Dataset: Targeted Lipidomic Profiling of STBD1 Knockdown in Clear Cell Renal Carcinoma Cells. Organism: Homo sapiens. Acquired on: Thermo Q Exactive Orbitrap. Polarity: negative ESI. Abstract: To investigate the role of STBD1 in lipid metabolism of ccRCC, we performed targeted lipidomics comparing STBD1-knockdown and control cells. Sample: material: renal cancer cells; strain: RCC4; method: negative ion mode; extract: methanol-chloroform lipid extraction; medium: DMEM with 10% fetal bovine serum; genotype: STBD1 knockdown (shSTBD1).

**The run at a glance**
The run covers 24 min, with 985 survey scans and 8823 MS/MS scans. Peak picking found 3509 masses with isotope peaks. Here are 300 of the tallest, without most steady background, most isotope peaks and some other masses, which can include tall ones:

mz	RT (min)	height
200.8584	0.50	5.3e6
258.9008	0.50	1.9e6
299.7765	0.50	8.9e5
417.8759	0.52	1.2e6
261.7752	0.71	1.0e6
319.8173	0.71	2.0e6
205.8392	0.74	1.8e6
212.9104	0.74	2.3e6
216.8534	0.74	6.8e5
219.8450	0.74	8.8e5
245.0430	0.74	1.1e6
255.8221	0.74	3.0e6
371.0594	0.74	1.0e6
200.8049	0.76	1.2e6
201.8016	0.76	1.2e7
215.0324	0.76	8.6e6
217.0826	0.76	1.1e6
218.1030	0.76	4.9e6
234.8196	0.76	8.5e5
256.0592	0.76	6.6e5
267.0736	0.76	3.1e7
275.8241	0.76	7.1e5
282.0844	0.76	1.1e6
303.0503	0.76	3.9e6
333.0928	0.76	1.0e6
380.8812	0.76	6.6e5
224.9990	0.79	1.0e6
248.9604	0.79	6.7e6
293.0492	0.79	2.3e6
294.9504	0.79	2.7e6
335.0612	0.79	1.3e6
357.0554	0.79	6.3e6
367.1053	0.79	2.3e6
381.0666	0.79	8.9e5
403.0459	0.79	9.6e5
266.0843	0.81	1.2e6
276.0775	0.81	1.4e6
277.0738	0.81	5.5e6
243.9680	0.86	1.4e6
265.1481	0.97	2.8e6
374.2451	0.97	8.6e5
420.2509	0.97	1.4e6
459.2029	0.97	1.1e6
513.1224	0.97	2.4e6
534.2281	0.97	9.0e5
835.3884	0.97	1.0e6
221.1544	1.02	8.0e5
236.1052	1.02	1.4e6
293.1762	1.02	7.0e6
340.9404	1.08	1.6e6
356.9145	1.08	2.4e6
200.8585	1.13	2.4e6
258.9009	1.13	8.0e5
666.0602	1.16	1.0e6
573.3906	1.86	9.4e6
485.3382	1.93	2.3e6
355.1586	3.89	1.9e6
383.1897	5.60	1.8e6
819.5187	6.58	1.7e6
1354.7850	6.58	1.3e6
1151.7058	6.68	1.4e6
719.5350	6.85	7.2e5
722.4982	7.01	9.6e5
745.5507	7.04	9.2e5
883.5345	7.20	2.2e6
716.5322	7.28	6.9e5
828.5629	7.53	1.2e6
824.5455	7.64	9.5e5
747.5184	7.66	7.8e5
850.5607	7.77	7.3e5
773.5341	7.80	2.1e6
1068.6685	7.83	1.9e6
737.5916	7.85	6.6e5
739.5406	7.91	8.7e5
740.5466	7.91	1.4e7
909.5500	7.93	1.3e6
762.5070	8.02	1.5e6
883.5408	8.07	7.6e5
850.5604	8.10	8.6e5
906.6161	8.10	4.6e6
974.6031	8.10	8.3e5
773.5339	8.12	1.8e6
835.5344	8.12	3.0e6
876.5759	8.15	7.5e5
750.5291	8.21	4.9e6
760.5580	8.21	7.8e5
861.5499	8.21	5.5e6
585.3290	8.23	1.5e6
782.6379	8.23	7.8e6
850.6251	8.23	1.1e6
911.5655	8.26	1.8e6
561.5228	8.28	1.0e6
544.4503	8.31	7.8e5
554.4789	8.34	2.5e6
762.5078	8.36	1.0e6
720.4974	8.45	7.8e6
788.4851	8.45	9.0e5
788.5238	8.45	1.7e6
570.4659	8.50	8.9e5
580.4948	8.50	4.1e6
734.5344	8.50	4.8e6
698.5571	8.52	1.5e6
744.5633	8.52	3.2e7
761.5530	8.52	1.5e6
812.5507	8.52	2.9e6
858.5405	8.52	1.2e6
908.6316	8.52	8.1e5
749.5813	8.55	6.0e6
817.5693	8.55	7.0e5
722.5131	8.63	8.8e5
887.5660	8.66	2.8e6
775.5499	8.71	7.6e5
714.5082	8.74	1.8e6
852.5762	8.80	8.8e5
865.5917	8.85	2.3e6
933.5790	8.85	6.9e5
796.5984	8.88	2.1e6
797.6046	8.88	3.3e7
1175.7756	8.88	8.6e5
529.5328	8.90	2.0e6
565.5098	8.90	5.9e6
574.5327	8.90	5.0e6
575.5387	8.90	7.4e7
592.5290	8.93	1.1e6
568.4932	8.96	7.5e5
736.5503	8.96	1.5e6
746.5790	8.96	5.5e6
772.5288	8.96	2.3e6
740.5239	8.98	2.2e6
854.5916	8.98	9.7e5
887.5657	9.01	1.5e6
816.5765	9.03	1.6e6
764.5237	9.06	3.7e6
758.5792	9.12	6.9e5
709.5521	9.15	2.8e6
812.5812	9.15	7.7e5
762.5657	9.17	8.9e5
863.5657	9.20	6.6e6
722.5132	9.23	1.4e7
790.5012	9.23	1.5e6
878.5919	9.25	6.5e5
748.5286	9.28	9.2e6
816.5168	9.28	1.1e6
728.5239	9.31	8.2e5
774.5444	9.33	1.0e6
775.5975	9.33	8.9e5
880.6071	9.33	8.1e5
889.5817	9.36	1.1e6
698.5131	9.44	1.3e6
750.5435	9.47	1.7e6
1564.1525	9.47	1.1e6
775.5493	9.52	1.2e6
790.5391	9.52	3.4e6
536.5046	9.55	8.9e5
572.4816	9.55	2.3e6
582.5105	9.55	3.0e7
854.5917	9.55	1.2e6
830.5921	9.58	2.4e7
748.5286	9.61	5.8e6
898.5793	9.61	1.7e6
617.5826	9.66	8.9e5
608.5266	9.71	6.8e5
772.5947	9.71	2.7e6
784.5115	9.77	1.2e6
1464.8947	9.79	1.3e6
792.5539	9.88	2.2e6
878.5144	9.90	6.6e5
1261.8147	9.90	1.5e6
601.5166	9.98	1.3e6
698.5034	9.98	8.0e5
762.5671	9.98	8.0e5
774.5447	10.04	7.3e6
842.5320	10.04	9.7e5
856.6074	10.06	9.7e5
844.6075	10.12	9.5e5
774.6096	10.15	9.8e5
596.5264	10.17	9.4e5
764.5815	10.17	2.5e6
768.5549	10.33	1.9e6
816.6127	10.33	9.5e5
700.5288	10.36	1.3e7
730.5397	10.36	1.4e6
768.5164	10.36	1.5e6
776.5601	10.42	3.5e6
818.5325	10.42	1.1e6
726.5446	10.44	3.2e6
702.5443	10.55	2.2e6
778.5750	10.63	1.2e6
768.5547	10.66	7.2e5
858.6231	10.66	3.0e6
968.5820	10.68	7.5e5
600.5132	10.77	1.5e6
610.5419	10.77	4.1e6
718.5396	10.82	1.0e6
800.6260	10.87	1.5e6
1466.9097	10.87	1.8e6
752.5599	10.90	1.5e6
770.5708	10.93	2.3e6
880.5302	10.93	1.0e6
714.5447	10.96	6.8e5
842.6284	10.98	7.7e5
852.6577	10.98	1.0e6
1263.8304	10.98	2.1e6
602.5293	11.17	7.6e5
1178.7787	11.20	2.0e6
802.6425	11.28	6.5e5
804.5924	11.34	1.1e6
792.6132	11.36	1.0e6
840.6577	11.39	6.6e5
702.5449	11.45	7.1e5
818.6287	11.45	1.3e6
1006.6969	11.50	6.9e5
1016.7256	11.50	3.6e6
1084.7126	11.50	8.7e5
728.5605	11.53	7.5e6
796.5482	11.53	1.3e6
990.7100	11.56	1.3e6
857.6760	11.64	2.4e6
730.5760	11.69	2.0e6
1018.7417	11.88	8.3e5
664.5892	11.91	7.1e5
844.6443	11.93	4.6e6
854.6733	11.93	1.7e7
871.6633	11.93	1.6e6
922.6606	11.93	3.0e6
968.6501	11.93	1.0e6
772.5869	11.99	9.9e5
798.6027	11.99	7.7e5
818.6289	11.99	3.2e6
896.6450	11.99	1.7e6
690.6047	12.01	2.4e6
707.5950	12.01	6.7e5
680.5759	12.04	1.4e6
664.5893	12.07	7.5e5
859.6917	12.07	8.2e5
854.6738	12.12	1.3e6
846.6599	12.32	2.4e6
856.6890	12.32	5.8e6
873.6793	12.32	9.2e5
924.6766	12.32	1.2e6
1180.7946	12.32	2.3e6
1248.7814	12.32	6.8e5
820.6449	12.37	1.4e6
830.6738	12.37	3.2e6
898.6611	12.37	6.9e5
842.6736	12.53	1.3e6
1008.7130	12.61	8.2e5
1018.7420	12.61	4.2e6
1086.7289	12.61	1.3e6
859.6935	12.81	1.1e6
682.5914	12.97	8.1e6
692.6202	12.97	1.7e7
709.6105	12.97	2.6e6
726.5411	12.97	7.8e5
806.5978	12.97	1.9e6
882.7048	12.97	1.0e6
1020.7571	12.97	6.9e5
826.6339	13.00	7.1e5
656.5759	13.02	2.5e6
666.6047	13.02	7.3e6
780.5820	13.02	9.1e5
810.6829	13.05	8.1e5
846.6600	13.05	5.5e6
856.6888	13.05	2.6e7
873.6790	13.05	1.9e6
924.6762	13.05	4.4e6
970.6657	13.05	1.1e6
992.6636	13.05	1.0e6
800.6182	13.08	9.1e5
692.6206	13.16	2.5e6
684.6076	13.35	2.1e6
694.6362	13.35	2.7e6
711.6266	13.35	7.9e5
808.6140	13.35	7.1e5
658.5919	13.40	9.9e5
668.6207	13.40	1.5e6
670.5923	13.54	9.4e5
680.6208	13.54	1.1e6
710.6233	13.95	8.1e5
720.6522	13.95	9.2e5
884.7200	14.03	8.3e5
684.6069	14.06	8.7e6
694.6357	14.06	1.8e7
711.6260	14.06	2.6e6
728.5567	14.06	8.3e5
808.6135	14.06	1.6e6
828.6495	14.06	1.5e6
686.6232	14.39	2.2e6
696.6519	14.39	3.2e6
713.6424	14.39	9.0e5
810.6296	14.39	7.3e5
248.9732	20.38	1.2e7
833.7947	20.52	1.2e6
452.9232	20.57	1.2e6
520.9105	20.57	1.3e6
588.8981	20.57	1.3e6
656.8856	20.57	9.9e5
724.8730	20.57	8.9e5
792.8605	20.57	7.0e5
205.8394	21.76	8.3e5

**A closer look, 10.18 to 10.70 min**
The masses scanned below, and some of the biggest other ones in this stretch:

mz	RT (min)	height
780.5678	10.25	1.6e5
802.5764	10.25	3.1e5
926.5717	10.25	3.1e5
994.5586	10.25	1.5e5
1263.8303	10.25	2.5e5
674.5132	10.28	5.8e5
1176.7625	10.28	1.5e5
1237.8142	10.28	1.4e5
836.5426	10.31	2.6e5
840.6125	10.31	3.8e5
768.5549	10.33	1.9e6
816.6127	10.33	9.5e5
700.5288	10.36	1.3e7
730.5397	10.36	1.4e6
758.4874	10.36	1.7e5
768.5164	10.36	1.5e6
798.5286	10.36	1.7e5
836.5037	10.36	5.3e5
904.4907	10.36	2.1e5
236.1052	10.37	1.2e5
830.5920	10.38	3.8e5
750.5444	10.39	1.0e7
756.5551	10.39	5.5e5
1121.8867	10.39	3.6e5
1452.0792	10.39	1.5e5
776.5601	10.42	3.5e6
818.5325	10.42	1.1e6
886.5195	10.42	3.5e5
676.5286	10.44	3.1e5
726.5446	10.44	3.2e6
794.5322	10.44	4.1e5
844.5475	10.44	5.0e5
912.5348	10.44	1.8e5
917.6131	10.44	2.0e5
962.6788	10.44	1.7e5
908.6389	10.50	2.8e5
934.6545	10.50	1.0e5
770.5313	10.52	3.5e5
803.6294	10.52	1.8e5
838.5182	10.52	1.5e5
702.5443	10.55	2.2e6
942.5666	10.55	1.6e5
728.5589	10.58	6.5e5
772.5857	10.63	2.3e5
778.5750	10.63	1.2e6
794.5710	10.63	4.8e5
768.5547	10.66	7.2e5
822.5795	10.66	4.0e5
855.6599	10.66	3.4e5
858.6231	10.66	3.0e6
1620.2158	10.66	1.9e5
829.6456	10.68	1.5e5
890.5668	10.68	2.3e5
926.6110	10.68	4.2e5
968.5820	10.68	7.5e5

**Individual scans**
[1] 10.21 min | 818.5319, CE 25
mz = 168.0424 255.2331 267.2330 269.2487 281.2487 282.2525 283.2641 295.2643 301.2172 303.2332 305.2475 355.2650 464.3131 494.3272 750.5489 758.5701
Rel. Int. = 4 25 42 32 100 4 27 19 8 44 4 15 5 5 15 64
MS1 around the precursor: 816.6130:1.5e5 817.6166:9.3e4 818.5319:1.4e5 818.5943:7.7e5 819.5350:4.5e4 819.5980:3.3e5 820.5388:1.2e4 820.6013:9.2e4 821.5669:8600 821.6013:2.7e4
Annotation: Probably PE O-38:5, C43H78NO7P, as [M-H+HCOONa]-. Another ion of the same compound would help confirm this. The spectrum may be mixed.
Peaks: 255.2331 = C16H31O2-; 267.2330 = C17H31O2-; 269.2487 = C17H33O2-; 281.2487 = C18H33O2-; 283.2641 = C18H35O2-; 295.2643 = C19H35O2-; 301.2172 = C20H29O2-; 303.2332 = C20H31O2-; 305.2475 = C20H33O2-; 355.2650 = C24H35O2-

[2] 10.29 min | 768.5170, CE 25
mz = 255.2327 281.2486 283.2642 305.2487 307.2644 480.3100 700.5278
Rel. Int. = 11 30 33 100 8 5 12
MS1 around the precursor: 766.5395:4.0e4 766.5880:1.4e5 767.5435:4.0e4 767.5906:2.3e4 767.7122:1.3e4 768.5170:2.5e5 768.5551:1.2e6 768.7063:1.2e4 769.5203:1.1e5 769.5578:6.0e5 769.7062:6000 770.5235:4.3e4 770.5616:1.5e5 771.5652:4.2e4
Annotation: Probably PE O-34:2, C39H76NO7P, as [M-H+HCOONa]-. Another ion of the same compound would help confirm this. The spectrum may be mixed.
Peaks: 255.2327 = C16H31O2-; 281.2486 = C18H33O2-; 283.2642 = C18H35O2-; 305.2487 = C20H33O2-; 307.2644 = C20H35O2-; 480.3100 = C23H47NO7P-

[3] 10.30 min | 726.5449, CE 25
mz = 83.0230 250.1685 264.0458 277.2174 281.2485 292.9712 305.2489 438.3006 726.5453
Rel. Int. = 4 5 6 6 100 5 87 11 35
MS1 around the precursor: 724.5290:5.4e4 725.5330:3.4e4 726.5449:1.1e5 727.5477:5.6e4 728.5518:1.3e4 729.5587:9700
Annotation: Ion C41H77NO7P-, likely [M-H]- of C41H78NO7P; structure open. Likely class: Glycerophospholipids.
Peaks: 277.2174 = C18H29O2-; 281.2485 = C18H33O2-; 305.2489 = C20H33O2-; 726.5453 = C41H77NO7P- (precursor)

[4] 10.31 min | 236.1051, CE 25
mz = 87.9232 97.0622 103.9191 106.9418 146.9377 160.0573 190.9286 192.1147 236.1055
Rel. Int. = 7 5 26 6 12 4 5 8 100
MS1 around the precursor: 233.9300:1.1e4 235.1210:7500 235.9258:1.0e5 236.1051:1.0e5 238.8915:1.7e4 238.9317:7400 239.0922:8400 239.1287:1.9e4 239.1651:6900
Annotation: Reads as inorganic or metal-containing ion.

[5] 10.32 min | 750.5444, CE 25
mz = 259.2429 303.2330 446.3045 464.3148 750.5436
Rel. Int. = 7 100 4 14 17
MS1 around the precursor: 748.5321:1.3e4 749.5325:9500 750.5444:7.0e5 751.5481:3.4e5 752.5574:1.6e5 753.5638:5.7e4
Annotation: Comes out with scan 1, and the two masses fit one molecule, C43H78NO7P, as [M-H+HCOONa]- there and [M-H]- here. That would make the ion C43H77NO7P-.
Peaks: 259.2429 = C19H31-; 303.2330 = C20H31O2-; 446.3045 = C23H45NO5P-; 464.3148 = C23H47NO6P-; 750.5436 = C43H77NO7P- (precursor)

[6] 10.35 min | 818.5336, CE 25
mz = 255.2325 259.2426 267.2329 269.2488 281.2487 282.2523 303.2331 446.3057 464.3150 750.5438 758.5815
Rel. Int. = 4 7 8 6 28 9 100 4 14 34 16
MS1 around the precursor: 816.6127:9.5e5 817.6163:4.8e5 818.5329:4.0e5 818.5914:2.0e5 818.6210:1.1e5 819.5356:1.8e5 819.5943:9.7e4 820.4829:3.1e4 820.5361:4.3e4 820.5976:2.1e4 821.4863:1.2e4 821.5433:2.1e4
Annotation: Probably PE O-38:5, C43H78NO7P, as [M-H+HCOONa]-. Another ion of the same compound would help confirm this.
Peaks: 255.2325 = C16H31O2-; 259.2426 = C19H31-; 267.2329 = C17H31O2-; 269.2488 = C17H33O2-; 281.2487 = C18H33O2-; 303.2331 = C20H31O2-; 446.3057 = C30H40NO2-

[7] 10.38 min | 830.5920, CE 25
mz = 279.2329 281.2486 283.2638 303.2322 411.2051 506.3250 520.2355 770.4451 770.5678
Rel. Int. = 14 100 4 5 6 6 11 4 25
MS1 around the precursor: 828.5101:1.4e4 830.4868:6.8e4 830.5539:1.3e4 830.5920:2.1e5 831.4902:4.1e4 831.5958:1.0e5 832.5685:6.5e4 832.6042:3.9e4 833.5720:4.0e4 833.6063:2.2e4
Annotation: [M+HCOO]- of PC 18:1_18:1, C44H84NO8P (rule-based lipid annotation). Chain lengths come from the fragments; sn-positions and double-bond positions are open.
Peaks: 279.2329 = C18H31O2-; 281.2486 = C18H33O2-; 283.2638 = C18H35O2-; 303.2322 = C20H31O2-; 506.3250 = C25H49NO7P-

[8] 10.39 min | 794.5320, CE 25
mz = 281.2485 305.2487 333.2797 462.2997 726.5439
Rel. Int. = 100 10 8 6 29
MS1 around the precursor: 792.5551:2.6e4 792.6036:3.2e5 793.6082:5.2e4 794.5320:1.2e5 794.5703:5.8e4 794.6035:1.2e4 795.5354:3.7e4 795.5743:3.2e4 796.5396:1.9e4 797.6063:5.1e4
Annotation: Elutes with scan 3, and together they fit one molecule, C41H78NO7P, as [M-H]- there and [M-H+HCOONa]- here. That would make the ion C42H78NNaO9P-.
Peaks: 281.2485 = C18H33O2-; 305.2487 = C20H33O2-; 333.2797 = C22H37O2-; 462.2997 = C23H45NO6P-; 726.5439 = C41H77NO7P- (CHNaO2 lost)

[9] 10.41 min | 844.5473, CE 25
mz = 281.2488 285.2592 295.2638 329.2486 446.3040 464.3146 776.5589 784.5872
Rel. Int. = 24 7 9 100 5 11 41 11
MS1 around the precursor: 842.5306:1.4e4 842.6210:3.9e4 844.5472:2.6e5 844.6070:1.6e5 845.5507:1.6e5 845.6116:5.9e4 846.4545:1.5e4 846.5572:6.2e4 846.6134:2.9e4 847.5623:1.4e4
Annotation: Probably PE O-40:6, C45H80NO7P, as [M-H+HCOONa]-. Another ion of the same compound would help confirm this.
Peaks: 281.2488 = C18H33O2-; 285.2592 = C21H33-; 295.2638 = C19H35O2-; 329.2486 = C22H33O2-

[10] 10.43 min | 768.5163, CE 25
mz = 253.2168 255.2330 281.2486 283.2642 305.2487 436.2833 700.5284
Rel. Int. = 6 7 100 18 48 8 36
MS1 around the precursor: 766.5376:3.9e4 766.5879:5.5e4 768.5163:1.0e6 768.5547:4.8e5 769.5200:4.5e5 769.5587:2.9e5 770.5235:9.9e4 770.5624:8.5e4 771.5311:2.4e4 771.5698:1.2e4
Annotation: Probably PE O-34:2, C39H76NO7P, as [M-H+HCOONa]-. Another ion of the same compound would help confirm this.
Peaks: 253.2168 = C16H29O2-; 255.2330 = C16H31O2-; 281.2486 = C18H33O2-; 283.2642 = C18H35O2-; 305.2487 = C20H33O2-; 436.2833 = C21H43NO6P-; 700.5284 = C39H75NO7P- (CHNaO2 lost)

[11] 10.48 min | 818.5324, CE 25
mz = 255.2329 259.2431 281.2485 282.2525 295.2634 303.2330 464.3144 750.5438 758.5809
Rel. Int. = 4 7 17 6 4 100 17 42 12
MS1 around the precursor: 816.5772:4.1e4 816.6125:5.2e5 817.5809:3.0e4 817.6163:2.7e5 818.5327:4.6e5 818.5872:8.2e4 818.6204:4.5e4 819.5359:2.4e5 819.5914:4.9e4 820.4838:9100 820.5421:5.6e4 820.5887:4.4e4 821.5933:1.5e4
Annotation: Probably PE O-38:5, C43H78NO7P, as [M-H+HCOONa]-. Another ion of the same compound would help confirm this.
Peaks: 255.2329 = C16H31O2-; 259.2431 = C19H31-; 281.2485 = C18H33O2-; 295.2634 = C19H35O2-; 303.2330 = C20H31O2-

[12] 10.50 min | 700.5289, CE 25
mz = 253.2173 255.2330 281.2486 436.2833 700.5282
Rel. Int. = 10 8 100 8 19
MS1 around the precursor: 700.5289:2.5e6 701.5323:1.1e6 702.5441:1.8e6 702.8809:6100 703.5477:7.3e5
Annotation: This mass peaks at the same time as that of scan 2, and together they fit one molecule, C39H76NO7P, as [M-H+HCOONa]- there and [M-H]- here. So this ion is probably C39H75NO7P-.
Peaks: 253.2173 = C16H29O2-; 255.2330 = C16H31O2-; 281.2486 = C18H33O2-; 436.2833 = C21H43NO6P-; 700.5282 = C39H75NO7P- (precursor)

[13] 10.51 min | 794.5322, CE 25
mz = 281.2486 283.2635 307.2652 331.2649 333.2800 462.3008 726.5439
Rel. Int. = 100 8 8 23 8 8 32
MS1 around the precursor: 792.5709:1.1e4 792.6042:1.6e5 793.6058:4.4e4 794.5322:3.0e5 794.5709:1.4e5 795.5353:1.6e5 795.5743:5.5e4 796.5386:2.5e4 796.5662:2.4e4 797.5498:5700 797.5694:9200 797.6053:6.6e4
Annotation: This mass peaks at the same time as that of scan 3, and the two masses fit one molecule, C41H78NO7P, as [M-H]- there and [M-H+HCOONa]- here. Probably PE O-36:3, C41H78NO7P, as [M-H+HCOONa]-. Another ion of the same compound would help confirm this.
Peaks: 281.2486 = C18H33O2-; 283.2635 = C18H35O2-; 331.2649 = C22H35O2-; 333.2800 = C22H37O2-; 726.5439 = C41H77NO7P- (CHNaO2 lost)

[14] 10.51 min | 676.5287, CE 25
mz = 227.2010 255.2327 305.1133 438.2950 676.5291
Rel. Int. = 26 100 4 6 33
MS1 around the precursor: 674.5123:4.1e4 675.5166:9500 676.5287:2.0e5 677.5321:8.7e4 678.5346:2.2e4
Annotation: Ion formula C37H75NO7P-; adduct and structure open. Likely class: Glycerophospholipids.
Peaks: 227.2010 = C14H27O2-; 255.2327 = C16H31O2-; 676.5291 = C37H75NO7P- (precursor)

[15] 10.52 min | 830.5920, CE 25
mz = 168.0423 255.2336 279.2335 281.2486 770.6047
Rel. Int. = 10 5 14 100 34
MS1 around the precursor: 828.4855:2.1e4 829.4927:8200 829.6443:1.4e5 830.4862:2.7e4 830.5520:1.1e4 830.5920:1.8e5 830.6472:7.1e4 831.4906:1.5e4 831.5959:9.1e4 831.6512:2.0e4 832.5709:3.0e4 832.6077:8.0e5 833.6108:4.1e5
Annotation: Ion formula C45H85NO10P-; adduct and structure open. Likely class: Glycerophospholipids.
Peaks: 168.0423 = C4H11NO4P-; 255.2336 = C16H31O2-; 279.2335 = C18H31O2-; 281.2486 = C18H33O2-

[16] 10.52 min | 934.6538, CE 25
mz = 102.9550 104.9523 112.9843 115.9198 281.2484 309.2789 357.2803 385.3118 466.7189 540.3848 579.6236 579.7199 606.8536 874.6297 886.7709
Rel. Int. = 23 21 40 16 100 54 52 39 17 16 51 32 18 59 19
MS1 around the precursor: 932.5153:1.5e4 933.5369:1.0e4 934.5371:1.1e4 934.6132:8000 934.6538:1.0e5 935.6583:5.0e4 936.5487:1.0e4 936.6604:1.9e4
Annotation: Fragments are those of a phosphatidylcholine. Mass fits PC 44:6, C52H92NO8P, as [M+HCOO]-. Sum composition; the individual chains are not resolved.
Peaks: 281.2484 = C18H33O2-; 309.2789 = C20H37O2-; 357.2803 = C24H37O2-; 385.3118 = C26H41O2-

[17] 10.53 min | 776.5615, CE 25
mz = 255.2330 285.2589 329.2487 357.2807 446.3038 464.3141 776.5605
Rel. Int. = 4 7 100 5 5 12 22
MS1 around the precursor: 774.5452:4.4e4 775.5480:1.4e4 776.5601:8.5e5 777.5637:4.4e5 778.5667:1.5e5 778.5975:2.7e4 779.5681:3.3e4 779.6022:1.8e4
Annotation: Comes out with scan 9, and together they fit one molecule, C45H80NO7P, as [M-H+HCOONa]- there and [M-H]- here. So this ion is probably C45H79NO7P-.
Peaks: 255.2330 = C16H31O2-; 285.2589 = C21H33-; 329.2487 = C22H33O2-; 357.2807 = C24H37O2-; 446.3038 = C23H45NO5P-; 464.3141 = C23H47NO6P-; 776.5605 = C45H79NO7P- (precursor)

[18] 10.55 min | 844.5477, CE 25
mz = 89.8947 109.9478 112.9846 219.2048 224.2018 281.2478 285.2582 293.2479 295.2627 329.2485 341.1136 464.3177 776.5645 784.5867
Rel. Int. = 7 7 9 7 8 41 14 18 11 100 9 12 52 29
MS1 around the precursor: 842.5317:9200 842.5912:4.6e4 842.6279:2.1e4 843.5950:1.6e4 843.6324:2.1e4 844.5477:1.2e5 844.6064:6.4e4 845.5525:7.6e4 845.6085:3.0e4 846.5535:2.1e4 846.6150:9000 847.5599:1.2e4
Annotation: Probably PE O-40:6, C45H80NO7P, as [M-H+HCOONa]-. Another ion of the same compound would help confirm this.
Peaks: 112.9846 = C2H2NaO4-; 224.2018 = C14H26NO-; 281.2478 = C18H33O2-; 285.2582 = C21H33-; 293.2479 = C19H33O2-; 295.2627 = C17H36NaO2-; 329.2485 = C22H33O2-; 341.1136 = C14H23NaO6P-; 464.3177 = C30H42NO3-

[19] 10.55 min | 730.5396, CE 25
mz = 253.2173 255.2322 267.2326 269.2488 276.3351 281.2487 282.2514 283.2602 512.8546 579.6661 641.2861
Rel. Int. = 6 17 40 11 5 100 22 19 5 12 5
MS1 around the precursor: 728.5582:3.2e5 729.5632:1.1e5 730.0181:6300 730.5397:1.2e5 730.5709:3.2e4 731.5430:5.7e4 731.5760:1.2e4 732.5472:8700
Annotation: Ion C40H77NO8P-, likely [M-H]- of C40H78NO8P; structure open. Likely class: Glycerophospholipids.
Peaks: 253.2173 = C16H29O2-; 255.2322 = C16H31O2-; 267.2326 = C17H31O2-; 269.2488 = C17H33O2-; 281.2487 = C18H33O2-

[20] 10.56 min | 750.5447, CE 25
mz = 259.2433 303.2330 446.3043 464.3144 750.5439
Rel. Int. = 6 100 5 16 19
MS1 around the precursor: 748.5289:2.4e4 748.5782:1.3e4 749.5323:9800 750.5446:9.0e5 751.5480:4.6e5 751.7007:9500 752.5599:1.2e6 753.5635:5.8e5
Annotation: This mass peaks at the same time as that of scan 1, and together they fit one molecule, C43H78NO7P, as [M-H+HCOONa]- there and [M-H]- here. So this ion is probably C43H77NO7P-.
Peaks: 259.2433 = C19H31-; 303.2330 = C20H31O2-; 446.3043 = C23H45NO5P-; 464.3144 = C23H47NO6P-; 750.5439 = C43H77NO7P- (precursor)

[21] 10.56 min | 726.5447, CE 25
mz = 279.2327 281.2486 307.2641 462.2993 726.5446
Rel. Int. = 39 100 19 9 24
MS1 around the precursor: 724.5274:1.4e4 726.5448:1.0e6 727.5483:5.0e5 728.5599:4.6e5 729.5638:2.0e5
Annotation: Elutes with scan 13, and together they fit one molecule, C41H78NO7P, as [M-H+HCOONa]- there and [M-H]- here. So this ion is probably C41H77NO7P-.
Peaks: 279.2327 = C18H31O2-; 281.2486 = C18H33O2-; 307.2641 = C20H35O2-; 462.2993 = C23H45NO6P-; 726.5446 = C41H77NO7P- (precursor)

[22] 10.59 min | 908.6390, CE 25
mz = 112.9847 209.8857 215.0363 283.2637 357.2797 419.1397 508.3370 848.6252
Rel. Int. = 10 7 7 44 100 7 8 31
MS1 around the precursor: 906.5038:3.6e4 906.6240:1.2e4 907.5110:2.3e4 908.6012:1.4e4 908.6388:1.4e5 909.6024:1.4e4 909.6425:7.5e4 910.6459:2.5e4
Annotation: Ion C51H91NO10P-, likely [M+HCOO]- of C50H90NO8P; structure open. Likely class: Glycerophospholipids.
Peaks: 283.2637 = C18H35O2-; 357.2797 = C24H37O2-

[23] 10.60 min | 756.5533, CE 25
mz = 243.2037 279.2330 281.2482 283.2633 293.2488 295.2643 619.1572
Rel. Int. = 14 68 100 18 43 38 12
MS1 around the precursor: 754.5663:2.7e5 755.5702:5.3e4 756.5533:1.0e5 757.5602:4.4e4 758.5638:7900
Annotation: Ion C42H79NO8P-, likely [M-H]- of C42H80NO8P; structure open. Likely class: Glycerophospholipids.
Peaks: 279.2330 = C18H31O2-; 281.2482 = C18H33O2-; 283.2633 = C18H35O2-; 293.2488 = C19H33O2-; 295.2643 = C19H35O2-

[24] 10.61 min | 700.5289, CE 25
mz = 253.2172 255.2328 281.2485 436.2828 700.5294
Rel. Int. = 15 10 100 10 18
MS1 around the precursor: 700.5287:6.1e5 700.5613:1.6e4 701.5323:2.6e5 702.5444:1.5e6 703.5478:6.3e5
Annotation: This mass peaks at the same time as that of scan 2, and the two masses fit one molecule, C39H76NO7P, as [M-H+HCOONa]- there and [M-H]- here. The ion is then C39H75NO7P-.
Peaks: 253.2172 = C16H29O2-; 255.2328 = C16H31O2-; 281.2485 = C18H33O2-; 436.2828 = C21H43NO6P-; 700.5294 = C39H75NO7P- (precursor)

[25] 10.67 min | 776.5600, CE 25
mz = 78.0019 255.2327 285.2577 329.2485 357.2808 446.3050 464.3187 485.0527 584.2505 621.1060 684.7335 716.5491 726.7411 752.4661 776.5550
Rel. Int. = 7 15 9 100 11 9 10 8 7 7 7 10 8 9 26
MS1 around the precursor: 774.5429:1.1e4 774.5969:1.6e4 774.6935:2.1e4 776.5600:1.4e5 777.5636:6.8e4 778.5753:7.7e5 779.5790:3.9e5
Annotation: This mass peaks at the same time as that of scan 9, and the two masses fit one molecule, C45H80NO7P, as [M-H+HCOONa]- there and [M-H]- here. That would make the ion C45H79NO7P-.
Peaks: 255.2327 = C16H31O2-; 285.2577 = C21H33-; 329.2485 = C22H33O2-; 357.2808 = C24H37O2-; 446.3050 = C23H45NO5P-; 776.5550 = C45H79NO7P- (precursor)

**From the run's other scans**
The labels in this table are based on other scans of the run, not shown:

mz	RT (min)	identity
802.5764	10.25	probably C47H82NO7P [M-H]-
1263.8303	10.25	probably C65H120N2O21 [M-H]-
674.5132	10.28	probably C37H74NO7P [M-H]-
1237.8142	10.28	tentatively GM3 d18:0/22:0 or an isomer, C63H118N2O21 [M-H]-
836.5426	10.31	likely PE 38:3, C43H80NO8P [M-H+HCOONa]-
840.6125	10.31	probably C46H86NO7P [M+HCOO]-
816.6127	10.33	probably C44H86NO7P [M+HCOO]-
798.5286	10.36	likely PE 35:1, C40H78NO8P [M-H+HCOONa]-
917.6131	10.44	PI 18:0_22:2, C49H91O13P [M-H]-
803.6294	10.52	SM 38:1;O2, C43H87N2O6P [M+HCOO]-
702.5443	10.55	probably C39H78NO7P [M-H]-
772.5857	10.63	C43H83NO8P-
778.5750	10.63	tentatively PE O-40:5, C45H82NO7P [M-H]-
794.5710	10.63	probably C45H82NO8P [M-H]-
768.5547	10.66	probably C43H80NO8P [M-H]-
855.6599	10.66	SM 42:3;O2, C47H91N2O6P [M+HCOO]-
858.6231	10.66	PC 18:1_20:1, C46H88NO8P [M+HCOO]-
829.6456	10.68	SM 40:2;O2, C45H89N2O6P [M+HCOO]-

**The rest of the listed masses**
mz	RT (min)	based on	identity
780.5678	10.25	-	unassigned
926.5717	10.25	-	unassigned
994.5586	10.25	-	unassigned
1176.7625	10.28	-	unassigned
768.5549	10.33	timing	probably [M-H]- of the molecule that gives 836.5426 (likely PE 38:3)
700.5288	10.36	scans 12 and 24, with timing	probably [M-H]- of the molecule that gives 768.5164 (likely PE O-34:2)
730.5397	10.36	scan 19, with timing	probably [M-H]- of the molecule that gives 798.5286 (likely PE 35:1)
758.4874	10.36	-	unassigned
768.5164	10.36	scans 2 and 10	likely PE O-34:2, C39H76NO7P [M-H+HCOONa]- (the spectrum may be mixed)
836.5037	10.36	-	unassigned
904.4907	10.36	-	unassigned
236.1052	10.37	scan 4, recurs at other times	probably an inorganic or metal-containing ion (perhaps background, or a peak's tail)
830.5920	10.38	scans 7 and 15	PC 18:1_18:1, C44H84NO8P [M+HCOO]-
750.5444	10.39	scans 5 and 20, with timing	probably [M-H]- of the molecule that gives 818.5325 (likely PE O-38:5)
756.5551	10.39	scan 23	probably C42H80NO8P [M-H]-
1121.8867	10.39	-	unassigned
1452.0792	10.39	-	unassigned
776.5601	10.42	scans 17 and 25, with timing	probably [M-H]- of the molecule that gives 844.5475 (likely PE O-40:6)
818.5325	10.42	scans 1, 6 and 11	likely PE O-38:5, C43H78NO7P [M-H+HCOONa]- (the spectrum may be mixed)
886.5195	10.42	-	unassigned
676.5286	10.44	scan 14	C37H75NO7P-
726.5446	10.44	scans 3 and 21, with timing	probably [M-H]- of the molecule that gives 794.5322 (likely PE O-36:3)
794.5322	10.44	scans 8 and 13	likely PE O-36:3, C41H78NO7P [M-H+HCOONa]-
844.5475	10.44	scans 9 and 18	likely PE O-40:6, C45H80NO7P [M-H+HCOONa]-
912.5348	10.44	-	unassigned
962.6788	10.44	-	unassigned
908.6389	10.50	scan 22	probably C50H90NO8P [M+HCOO]-
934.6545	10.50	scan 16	PC 44:6, C52H92NO8P [M+HCOO]-
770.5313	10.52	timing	probably [M-H+HCOONa]- of the molecule that gives 702.5443 (C39H78NO7P)
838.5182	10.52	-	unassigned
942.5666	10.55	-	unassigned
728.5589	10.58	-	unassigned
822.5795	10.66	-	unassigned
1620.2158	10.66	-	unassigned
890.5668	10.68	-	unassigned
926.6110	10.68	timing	probably [M+HCOO+HCOONa]- of the molecule that gives 858.6231 (PC 18:1_20:1)
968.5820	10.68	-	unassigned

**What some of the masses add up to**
- At 10.31 min, 2 masses probably come from one molecule, likely PE 38:3 (C43H80NO8P): 836.5426 [M-H+HCOONa]- and 768.5549 [M-H]-.
- At 10.36 min, 2 masses probably come from one molecule, likely PE O-34:2 (C39H76NO7P): 768.5164 [M-H+HCOONa]- and 700.5288 [M-H]-.
- At 10.36 min, 2 masses probably come from one molecule, likely PE 35:1 (C40H78NO8P): 798.5286 [M-H+HCOONa]- and 730.5397 [M-H]-.
- At 10.42 min, 2 masses probably come from one molecule, likely PE O-38:5 (C43H78NO7P): 818.5325 [M-H+HCOONa]- and 750.5444 [M-H]-.
- At 10.44 min, 2 masses probably come from one molecule, likely PE O-40:6 (C45H80NO7P): 844.5475 [M-H+HCOONa]- and 776.5601 [M-H]-.
- At 10.44 min, 2 masses probably come from one molecule, likely PE O-36:3 (C41H78NO7P): 794.5322 [M-H+HCOONa]- and 726.5446 [M-H]-.
- At 10.55 min, 2 masses probably come from one molecule, C39H78NO7P: 702.5443 [M-H]- and 770.5313 [M-H+HCOONa]-.
- At 10.66 min, 2 masses probably come from one molecule, PC 18:1_20:1 (C46H88NO8P): 858.6231 [M+HCOO]- and 926.6110 [M+HCOO+HCOONa]-.